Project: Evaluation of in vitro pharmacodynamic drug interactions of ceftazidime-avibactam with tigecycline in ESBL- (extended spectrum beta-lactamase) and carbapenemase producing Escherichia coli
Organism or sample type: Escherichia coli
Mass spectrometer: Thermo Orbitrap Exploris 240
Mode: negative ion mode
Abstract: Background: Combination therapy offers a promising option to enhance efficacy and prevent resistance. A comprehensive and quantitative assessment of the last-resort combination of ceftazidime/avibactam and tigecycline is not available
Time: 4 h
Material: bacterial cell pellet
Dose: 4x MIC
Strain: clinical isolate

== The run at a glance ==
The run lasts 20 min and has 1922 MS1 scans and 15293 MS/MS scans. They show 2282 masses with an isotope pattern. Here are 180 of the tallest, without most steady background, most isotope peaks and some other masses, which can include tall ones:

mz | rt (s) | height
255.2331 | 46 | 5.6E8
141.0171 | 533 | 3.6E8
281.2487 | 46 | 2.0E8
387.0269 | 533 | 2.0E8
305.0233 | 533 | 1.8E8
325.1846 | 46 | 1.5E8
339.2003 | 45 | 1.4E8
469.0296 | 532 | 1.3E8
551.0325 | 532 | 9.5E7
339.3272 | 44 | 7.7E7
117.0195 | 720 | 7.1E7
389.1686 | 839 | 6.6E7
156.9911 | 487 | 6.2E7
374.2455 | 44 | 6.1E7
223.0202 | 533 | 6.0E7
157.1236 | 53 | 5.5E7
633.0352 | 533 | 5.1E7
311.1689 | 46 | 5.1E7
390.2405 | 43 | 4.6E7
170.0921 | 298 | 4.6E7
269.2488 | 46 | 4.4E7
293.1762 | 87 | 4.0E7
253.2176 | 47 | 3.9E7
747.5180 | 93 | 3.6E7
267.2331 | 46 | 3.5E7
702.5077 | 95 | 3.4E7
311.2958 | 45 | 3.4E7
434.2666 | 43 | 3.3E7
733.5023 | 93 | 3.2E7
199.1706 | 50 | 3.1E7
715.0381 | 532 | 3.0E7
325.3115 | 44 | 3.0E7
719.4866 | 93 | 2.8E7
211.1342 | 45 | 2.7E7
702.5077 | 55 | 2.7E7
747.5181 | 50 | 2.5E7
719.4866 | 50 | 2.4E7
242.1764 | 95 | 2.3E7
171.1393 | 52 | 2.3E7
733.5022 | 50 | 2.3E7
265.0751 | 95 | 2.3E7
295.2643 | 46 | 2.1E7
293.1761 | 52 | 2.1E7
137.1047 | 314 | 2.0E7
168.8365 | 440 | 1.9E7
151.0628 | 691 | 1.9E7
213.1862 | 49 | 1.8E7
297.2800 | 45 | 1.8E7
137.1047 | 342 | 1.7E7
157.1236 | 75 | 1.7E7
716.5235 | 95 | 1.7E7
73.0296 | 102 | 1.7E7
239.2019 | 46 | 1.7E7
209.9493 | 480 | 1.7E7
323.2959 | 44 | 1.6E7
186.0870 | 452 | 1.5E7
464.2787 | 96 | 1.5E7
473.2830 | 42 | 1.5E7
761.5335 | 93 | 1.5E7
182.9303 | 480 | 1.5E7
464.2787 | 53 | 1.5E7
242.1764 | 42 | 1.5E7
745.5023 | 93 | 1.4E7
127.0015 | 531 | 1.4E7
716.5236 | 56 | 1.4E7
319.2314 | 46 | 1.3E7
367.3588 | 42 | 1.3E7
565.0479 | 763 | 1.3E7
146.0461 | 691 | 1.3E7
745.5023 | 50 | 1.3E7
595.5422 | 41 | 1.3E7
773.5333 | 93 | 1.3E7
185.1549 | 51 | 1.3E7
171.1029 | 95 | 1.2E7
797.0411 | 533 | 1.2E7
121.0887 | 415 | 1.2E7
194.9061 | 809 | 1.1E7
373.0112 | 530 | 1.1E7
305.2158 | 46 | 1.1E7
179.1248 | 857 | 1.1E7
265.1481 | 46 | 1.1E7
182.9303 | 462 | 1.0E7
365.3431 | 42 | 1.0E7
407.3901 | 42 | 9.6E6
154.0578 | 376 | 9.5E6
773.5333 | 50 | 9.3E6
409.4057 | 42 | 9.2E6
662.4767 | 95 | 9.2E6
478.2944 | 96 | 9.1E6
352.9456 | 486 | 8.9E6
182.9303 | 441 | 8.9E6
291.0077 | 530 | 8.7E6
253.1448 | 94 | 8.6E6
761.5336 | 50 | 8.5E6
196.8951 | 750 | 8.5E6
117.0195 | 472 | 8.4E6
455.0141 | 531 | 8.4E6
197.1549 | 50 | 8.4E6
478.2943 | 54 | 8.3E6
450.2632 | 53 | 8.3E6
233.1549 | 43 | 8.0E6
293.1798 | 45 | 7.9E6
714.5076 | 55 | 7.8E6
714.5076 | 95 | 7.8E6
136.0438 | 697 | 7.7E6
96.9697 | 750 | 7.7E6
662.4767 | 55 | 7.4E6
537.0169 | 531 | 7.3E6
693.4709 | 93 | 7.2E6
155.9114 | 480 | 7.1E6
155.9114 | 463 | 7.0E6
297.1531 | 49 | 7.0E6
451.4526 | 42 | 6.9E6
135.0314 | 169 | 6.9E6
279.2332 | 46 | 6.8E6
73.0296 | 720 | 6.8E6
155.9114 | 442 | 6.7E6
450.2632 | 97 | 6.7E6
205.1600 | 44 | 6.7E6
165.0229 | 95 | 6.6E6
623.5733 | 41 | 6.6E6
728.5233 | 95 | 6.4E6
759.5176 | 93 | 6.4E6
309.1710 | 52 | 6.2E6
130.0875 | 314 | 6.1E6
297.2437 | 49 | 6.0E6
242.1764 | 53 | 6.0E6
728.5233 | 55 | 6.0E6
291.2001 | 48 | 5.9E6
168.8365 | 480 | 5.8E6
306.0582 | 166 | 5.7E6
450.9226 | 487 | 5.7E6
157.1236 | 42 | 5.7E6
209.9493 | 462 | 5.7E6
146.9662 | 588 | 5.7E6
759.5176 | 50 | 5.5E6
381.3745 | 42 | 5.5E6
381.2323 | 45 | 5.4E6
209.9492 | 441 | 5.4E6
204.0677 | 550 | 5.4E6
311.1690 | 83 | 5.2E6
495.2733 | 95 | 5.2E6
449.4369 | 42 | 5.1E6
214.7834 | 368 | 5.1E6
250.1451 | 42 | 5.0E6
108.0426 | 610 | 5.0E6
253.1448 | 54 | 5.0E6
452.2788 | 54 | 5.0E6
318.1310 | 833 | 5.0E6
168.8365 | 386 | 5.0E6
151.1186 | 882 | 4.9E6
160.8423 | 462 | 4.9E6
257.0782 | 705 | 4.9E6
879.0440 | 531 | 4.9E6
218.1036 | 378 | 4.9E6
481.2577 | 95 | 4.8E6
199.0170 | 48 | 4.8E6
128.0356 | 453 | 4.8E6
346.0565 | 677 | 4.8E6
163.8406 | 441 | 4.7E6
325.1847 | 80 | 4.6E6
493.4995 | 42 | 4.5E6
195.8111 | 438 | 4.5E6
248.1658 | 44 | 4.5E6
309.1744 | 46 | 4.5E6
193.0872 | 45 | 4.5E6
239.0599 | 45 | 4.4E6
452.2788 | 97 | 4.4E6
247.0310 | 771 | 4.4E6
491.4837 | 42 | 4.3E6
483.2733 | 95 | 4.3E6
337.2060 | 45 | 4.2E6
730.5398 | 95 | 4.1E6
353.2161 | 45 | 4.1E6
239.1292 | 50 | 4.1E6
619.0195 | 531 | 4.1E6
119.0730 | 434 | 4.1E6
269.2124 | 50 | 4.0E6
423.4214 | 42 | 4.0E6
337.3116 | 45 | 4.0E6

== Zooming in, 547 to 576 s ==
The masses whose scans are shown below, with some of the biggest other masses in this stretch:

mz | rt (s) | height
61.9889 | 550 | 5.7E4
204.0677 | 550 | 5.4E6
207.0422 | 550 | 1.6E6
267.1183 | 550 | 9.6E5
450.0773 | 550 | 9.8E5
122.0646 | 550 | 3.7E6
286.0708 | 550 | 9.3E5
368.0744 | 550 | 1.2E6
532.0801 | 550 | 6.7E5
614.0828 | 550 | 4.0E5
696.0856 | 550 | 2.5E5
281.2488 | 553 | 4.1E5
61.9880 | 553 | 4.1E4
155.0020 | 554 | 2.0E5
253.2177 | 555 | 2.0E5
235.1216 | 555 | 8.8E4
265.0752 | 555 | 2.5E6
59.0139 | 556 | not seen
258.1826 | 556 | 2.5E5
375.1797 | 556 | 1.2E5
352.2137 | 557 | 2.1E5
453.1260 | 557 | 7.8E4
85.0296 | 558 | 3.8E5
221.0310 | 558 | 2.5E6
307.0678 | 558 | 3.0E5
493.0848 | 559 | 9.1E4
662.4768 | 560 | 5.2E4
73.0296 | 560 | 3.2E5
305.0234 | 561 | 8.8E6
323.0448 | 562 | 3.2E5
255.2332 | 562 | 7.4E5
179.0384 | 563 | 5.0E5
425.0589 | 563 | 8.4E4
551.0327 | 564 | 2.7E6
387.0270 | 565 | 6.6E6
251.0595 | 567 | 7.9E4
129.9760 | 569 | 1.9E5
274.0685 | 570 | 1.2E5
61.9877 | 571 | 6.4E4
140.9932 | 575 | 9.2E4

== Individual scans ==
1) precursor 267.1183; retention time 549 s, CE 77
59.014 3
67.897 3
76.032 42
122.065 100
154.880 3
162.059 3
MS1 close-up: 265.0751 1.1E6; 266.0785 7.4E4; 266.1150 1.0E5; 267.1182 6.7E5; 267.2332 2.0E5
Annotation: Ranked ion formulas (unconfirmed): C13H19N2O2S- 0.24.

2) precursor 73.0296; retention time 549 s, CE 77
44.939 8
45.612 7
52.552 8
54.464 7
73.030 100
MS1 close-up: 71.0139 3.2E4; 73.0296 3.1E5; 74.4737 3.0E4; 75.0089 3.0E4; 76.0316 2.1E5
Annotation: Tentative composition C3H5O2-. A better scan would help confirm this.

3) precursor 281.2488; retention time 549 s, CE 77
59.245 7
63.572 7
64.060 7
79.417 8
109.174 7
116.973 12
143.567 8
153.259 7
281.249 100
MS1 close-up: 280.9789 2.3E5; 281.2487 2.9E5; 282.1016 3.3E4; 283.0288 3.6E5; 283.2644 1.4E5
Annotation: Ion formula C18H33O2-; adduct and structure open. A better scan would help confirm this.

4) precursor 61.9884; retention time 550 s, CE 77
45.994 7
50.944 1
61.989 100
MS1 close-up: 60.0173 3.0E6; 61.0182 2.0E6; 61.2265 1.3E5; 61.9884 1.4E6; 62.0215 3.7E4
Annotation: Ion formula NO3-; adduct and structure open. May be an in-source fragment.

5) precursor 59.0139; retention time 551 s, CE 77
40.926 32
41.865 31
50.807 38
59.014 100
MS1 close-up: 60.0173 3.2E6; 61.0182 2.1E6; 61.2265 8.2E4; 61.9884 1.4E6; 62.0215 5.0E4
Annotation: Ion formula C2H3O2-; adduct and structure open. A better scan would help confirm this. Some main peaks are unassigned, so the spectrum may be mixed.

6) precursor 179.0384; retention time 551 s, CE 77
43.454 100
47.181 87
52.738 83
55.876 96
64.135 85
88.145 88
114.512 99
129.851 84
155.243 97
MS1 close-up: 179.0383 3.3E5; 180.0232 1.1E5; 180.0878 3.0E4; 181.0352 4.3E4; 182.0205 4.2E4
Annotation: Tentative composition C6H11O4S-. A better scan would help confirm this. Some main peaks are unassigned, so the spectrum may be mixed.

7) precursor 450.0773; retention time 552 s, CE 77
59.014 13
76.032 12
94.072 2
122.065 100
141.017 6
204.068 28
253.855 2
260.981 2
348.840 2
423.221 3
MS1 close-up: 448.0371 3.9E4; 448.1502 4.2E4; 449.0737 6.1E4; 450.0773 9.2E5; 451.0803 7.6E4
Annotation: Ranked ion formulas (unconfirmed): C25H15F3NO2S- 0.22.

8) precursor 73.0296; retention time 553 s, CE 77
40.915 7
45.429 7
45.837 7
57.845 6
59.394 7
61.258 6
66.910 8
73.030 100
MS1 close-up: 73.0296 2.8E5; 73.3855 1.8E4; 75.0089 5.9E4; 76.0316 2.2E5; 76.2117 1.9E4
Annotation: Tentative composition C3H5O2-. A better scan would help confirm this.

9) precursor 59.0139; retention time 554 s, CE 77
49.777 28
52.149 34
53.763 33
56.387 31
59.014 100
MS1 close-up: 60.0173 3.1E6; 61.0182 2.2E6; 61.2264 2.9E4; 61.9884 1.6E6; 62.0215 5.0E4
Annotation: Ion formula C2H3O2-; adduct and structure open. A better scan would help confirm this. Some main peaks are unassigned, so the spectrum may be mixed.

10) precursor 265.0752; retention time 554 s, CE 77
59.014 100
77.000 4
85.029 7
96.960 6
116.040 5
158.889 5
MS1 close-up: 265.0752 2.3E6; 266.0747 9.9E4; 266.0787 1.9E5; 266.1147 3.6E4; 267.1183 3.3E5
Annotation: Tentative composition C10H17O6S-. A better scan would help confirm this.
Fragment ions: 59.014 C2H3O2-; 85.029 C4H5O2-; 96.960 HO4S-

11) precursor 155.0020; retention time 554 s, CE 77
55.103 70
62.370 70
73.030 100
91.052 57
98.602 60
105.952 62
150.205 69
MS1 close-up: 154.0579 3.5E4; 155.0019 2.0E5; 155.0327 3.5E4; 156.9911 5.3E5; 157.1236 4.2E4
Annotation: Tentative composition C3H7O5S-. Some main peaks are unassigned, so the spectrum may be mixed.

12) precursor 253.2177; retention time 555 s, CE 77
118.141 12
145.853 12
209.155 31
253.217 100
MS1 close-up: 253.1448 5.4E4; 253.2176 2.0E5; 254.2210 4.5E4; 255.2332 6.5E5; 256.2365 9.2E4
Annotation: Likely formula C16H30O2 ([M-H]-, ion C16H29O2-).
Fragment ions: 209.155 C13H21O2- (loss of C3H8); 253.217 precursor

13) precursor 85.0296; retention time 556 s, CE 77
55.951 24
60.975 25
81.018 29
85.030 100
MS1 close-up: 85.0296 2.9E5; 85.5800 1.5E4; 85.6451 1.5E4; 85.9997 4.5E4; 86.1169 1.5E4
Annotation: Ion formula C4H5O2-; adduct and structure open.

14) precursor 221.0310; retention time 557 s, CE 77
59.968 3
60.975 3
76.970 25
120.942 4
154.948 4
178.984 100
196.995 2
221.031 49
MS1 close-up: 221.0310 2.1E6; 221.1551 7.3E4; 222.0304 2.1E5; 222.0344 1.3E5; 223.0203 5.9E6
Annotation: Likely inorganic or metal-containing ion.

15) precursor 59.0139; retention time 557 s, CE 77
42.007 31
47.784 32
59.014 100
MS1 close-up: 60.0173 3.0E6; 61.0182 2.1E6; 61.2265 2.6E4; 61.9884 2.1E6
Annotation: Ion formula C2H3O2-; adduct and structure open. A better scan would help confirm this.

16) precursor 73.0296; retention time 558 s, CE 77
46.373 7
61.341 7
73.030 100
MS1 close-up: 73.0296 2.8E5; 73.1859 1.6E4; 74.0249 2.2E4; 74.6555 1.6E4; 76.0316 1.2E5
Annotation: Ion formula C3H5O2-; adduct and structure open. A better scan would help confirm this.

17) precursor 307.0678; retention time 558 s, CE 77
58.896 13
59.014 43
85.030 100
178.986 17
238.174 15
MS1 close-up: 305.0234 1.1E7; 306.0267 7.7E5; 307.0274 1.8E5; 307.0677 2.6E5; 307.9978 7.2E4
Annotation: Tentative composition C11H15O10-. A better scan would help confirm this.
Fragment ions: 59.014 C2H3O2-; 85.030 C4H5O2-
Ranked candidates for C11H16O10 [M-H]-: diacetyl 2-(2,3-dihydroxypropoxy)-3-hydroxybutanedioate, CC(=O)OC(=O)C(O)C(OCC(O)CO)C(=O)OC(C)=O: 0.09; C=C(CC(=O)O)C(=O)OC(C(=O)O)C(O)C(O)C(O)CO: 0.03; CC(=O)OC(C(=O)O)C(OC(C)=O)C(=O)OC(CO)CO: 0.03; other: 0.85

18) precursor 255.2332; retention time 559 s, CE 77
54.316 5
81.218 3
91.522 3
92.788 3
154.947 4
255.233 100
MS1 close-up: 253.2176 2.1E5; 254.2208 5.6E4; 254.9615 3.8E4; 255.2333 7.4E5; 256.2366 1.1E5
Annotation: Ion formula C16H31O2-; adduct and structure open. A better scan would help confirm this.

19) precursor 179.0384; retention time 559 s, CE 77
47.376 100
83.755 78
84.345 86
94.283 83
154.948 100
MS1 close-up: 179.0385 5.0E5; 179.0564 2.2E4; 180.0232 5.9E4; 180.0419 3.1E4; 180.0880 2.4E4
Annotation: Tentative composition C6H11O4S-. A better scan would help confirm this. Some main peaks are unassigned, so the spectrum may be mixed.

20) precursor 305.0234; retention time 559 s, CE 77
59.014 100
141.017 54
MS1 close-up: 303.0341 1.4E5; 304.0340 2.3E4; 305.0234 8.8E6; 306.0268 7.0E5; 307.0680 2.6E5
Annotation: Likely salt cluster ion: C8H12O8Na3-.

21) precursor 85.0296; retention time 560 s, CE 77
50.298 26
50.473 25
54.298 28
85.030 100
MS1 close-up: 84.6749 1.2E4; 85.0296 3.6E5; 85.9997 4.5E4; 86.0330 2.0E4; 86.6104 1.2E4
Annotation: Ion formula C4H5O2-; adduct and structure open. A better scan would help confirm this.

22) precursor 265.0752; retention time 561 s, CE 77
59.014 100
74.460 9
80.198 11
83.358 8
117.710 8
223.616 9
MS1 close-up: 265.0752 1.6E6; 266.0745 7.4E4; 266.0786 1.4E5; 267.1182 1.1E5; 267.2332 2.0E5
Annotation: Likely formula C10H18O6S ([M-H]-, ion C10H17O6S-). A better scan would help confirm this.
Fragment ions: 59.014 C2H3O2-

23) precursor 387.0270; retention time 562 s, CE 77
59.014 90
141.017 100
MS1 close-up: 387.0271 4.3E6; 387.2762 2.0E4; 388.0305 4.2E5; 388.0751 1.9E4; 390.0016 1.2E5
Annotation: Likely salt cluster ion: C10H15O10Na4-.

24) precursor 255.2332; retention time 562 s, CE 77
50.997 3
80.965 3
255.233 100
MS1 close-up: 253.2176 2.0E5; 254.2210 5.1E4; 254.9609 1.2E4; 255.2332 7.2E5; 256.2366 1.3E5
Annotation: Ion formula C16H31O2-; adduct and structure open. A better scan would help confirm this.

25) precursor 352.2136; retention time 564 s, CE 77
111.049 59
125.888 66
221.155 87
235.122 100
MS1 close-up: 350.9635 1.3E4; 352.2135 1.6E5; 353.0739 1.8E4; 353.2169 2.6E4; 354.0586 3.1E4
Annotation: Tentative composition C19H30NO5-. A better scan would help confirm this.
Fragment ions: 221.155 C14H21O2-; 235.122 C13H17NO3-•

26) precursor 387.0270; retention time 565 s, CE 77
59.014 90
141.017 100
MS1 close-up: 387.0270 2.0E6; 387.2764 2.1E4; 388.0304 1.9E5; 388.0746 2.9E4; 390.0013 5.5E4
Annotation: Likely salt cluster ion: C10H15O10Na4-.

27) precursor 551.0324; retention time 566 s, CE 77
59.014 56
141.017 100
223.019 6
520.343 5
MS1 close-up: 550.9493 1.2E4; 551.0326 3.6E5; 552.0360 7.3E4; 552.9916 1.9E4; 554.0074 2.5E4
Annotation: Likely salt cluster ion: C14H21O14Na6-.

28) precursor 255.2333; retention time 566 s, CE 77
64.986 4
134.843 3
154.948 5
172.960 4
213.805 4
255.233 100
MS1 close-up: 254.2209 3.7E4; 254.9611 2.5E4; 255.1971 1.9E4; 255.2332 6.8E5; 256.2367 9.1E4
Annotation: Ion formula C16H31O2-; adduct and structure open.

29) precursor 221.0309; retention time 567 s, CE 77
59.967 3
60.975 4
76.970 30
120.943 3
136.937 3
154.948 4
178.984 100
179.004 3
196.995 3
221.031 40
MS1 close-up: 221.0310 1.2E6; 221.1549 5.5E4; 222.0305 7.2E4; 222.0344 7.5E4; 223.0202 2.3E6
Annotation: Likely inorganic or metal-containing ion.

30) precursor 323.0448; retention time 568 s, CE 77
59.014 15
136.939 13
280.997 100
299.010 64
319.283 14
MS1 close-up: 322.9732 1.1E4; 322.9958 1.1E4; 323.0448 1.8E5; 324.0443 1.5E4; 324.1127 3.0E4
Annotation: Mass differences fit C3H6 to 280.997.

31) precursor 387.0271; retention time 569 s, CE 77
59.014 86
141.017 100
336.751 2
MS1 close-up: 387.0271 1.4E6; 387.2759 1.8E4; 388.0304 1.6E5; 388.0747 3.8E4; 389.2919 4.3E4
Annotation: Likely salt cluster ion: C10H15O10Na4-. A better scan would help confirm this.

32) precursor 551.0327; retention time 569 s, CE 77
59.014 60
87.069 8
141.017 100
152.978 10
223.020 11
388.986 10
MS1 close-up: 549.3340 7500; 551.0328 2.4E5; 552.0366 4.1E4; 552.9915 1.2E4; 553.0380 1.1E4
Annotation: Likely salt cluster ion: C14H21O14Na6-.

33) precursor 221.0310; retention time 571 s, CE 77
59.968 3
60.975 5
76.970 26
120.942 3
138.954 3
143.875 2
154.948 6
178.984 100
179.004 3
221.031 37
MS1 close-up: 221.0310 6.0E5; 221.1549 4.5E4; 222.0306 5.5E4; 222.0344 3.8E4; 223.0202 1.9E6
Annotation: Likely inorganic or metal-containing ion.

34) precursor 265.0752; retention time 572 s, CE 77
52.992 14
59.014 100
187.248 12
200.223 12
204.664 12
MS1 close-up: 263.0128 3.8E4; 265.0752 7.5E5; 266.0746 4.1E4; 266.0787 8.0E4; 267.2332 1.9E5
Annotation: Tentative composition C10H17O6S-.
Fragment ions: 59.014 C2H3O2-

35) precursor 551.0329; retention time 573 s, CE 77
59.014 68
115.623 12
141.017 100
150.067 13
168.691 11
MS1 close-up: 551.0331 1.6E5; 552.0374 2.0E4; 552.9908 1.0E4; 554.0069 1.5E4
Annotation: Likely salt cluster ion: C14H21O14Na6-. A better scan would help confirm this.

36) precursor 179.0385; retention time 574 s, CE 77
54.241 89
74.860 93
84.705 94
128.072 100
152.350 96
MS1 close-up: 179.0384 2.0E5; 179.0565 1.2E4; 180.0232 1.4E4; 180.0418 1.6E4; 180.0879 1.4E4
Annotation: Tentative composition C6H11O4S-. A better scan would help confirm this. Some main peaks are unassigned, so the spectrum may be mixed.

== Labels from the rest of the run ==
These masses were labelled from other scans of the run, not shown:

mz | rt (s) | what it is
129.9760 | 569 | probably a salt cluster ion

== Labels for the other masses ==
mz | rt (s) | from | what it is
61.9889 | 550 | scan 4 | probably NO3-
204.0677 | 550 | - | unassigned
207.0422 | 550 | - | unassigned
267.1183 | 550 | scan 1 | unassigned
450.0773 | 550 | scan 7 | unassigned
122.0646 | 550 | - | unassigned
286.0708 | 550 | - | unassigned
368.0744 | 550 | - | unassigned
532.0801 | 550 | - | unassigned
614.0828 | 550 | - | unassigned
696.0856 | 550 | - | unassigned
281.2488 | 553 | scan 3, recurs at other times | probably C18H33O2- (perhaps background, or a peak's tail)
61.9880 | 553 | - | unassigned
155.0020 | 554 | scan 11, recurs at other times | tentatively C3H7O5S- (the spectrum may be mixed) (perhaps background, or a peak's tail)
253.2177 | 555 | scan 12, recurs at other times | probably C16H30O2 [M-H]- (perhaps background, or a peak's tail)
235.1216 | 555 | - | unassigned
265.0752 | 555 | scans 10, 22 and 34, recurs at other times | probably C10H18O6S [M-H]- (perhaps background, or a peak's tail)
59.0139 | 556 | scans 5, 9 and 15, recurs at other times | probably C2H3O2- (the spectrum may be mixed) (not in the survey scan, so doubtful) (perhaps background, or a peak's tail)
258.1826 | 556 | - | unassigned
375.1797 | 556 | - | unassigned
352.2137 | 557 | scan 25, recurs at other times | tentatively C19H30NO5- (perhaps background, or a peak's tail)
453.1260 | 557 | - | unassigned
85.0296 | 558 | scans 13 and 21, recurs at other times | probably C4H5O2- (perhaps background, or a peak's tail)
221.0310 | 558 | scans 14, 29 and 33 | probably an inorganic or metal-containing ion
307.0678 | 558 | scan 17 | tentatively C11H15O10-
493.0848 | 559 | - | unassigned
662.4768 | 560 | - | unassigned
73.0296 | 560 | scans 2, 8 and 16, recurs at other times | tentatively C3H5O2- (perhaps background, or a peak's tail)
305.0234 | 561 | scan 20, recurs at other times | probably a salt cluster ion (perhaps background, or a peak's tail)
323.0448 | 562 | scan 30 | unassigned
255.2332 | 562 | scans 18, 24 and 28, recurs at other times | probably C16H31O2- (perhaps background, or a peak's tail)
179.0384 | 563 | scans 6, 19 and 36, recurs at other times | tentatively C6H11O4S- (the spectrum may be mixed) (perhaps background, or a peak's tail)
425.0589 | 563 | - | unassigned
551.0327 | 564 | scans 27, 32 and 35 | probably a salt cluster ion
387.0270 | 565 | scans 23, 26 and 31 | probably a salt cluster ion
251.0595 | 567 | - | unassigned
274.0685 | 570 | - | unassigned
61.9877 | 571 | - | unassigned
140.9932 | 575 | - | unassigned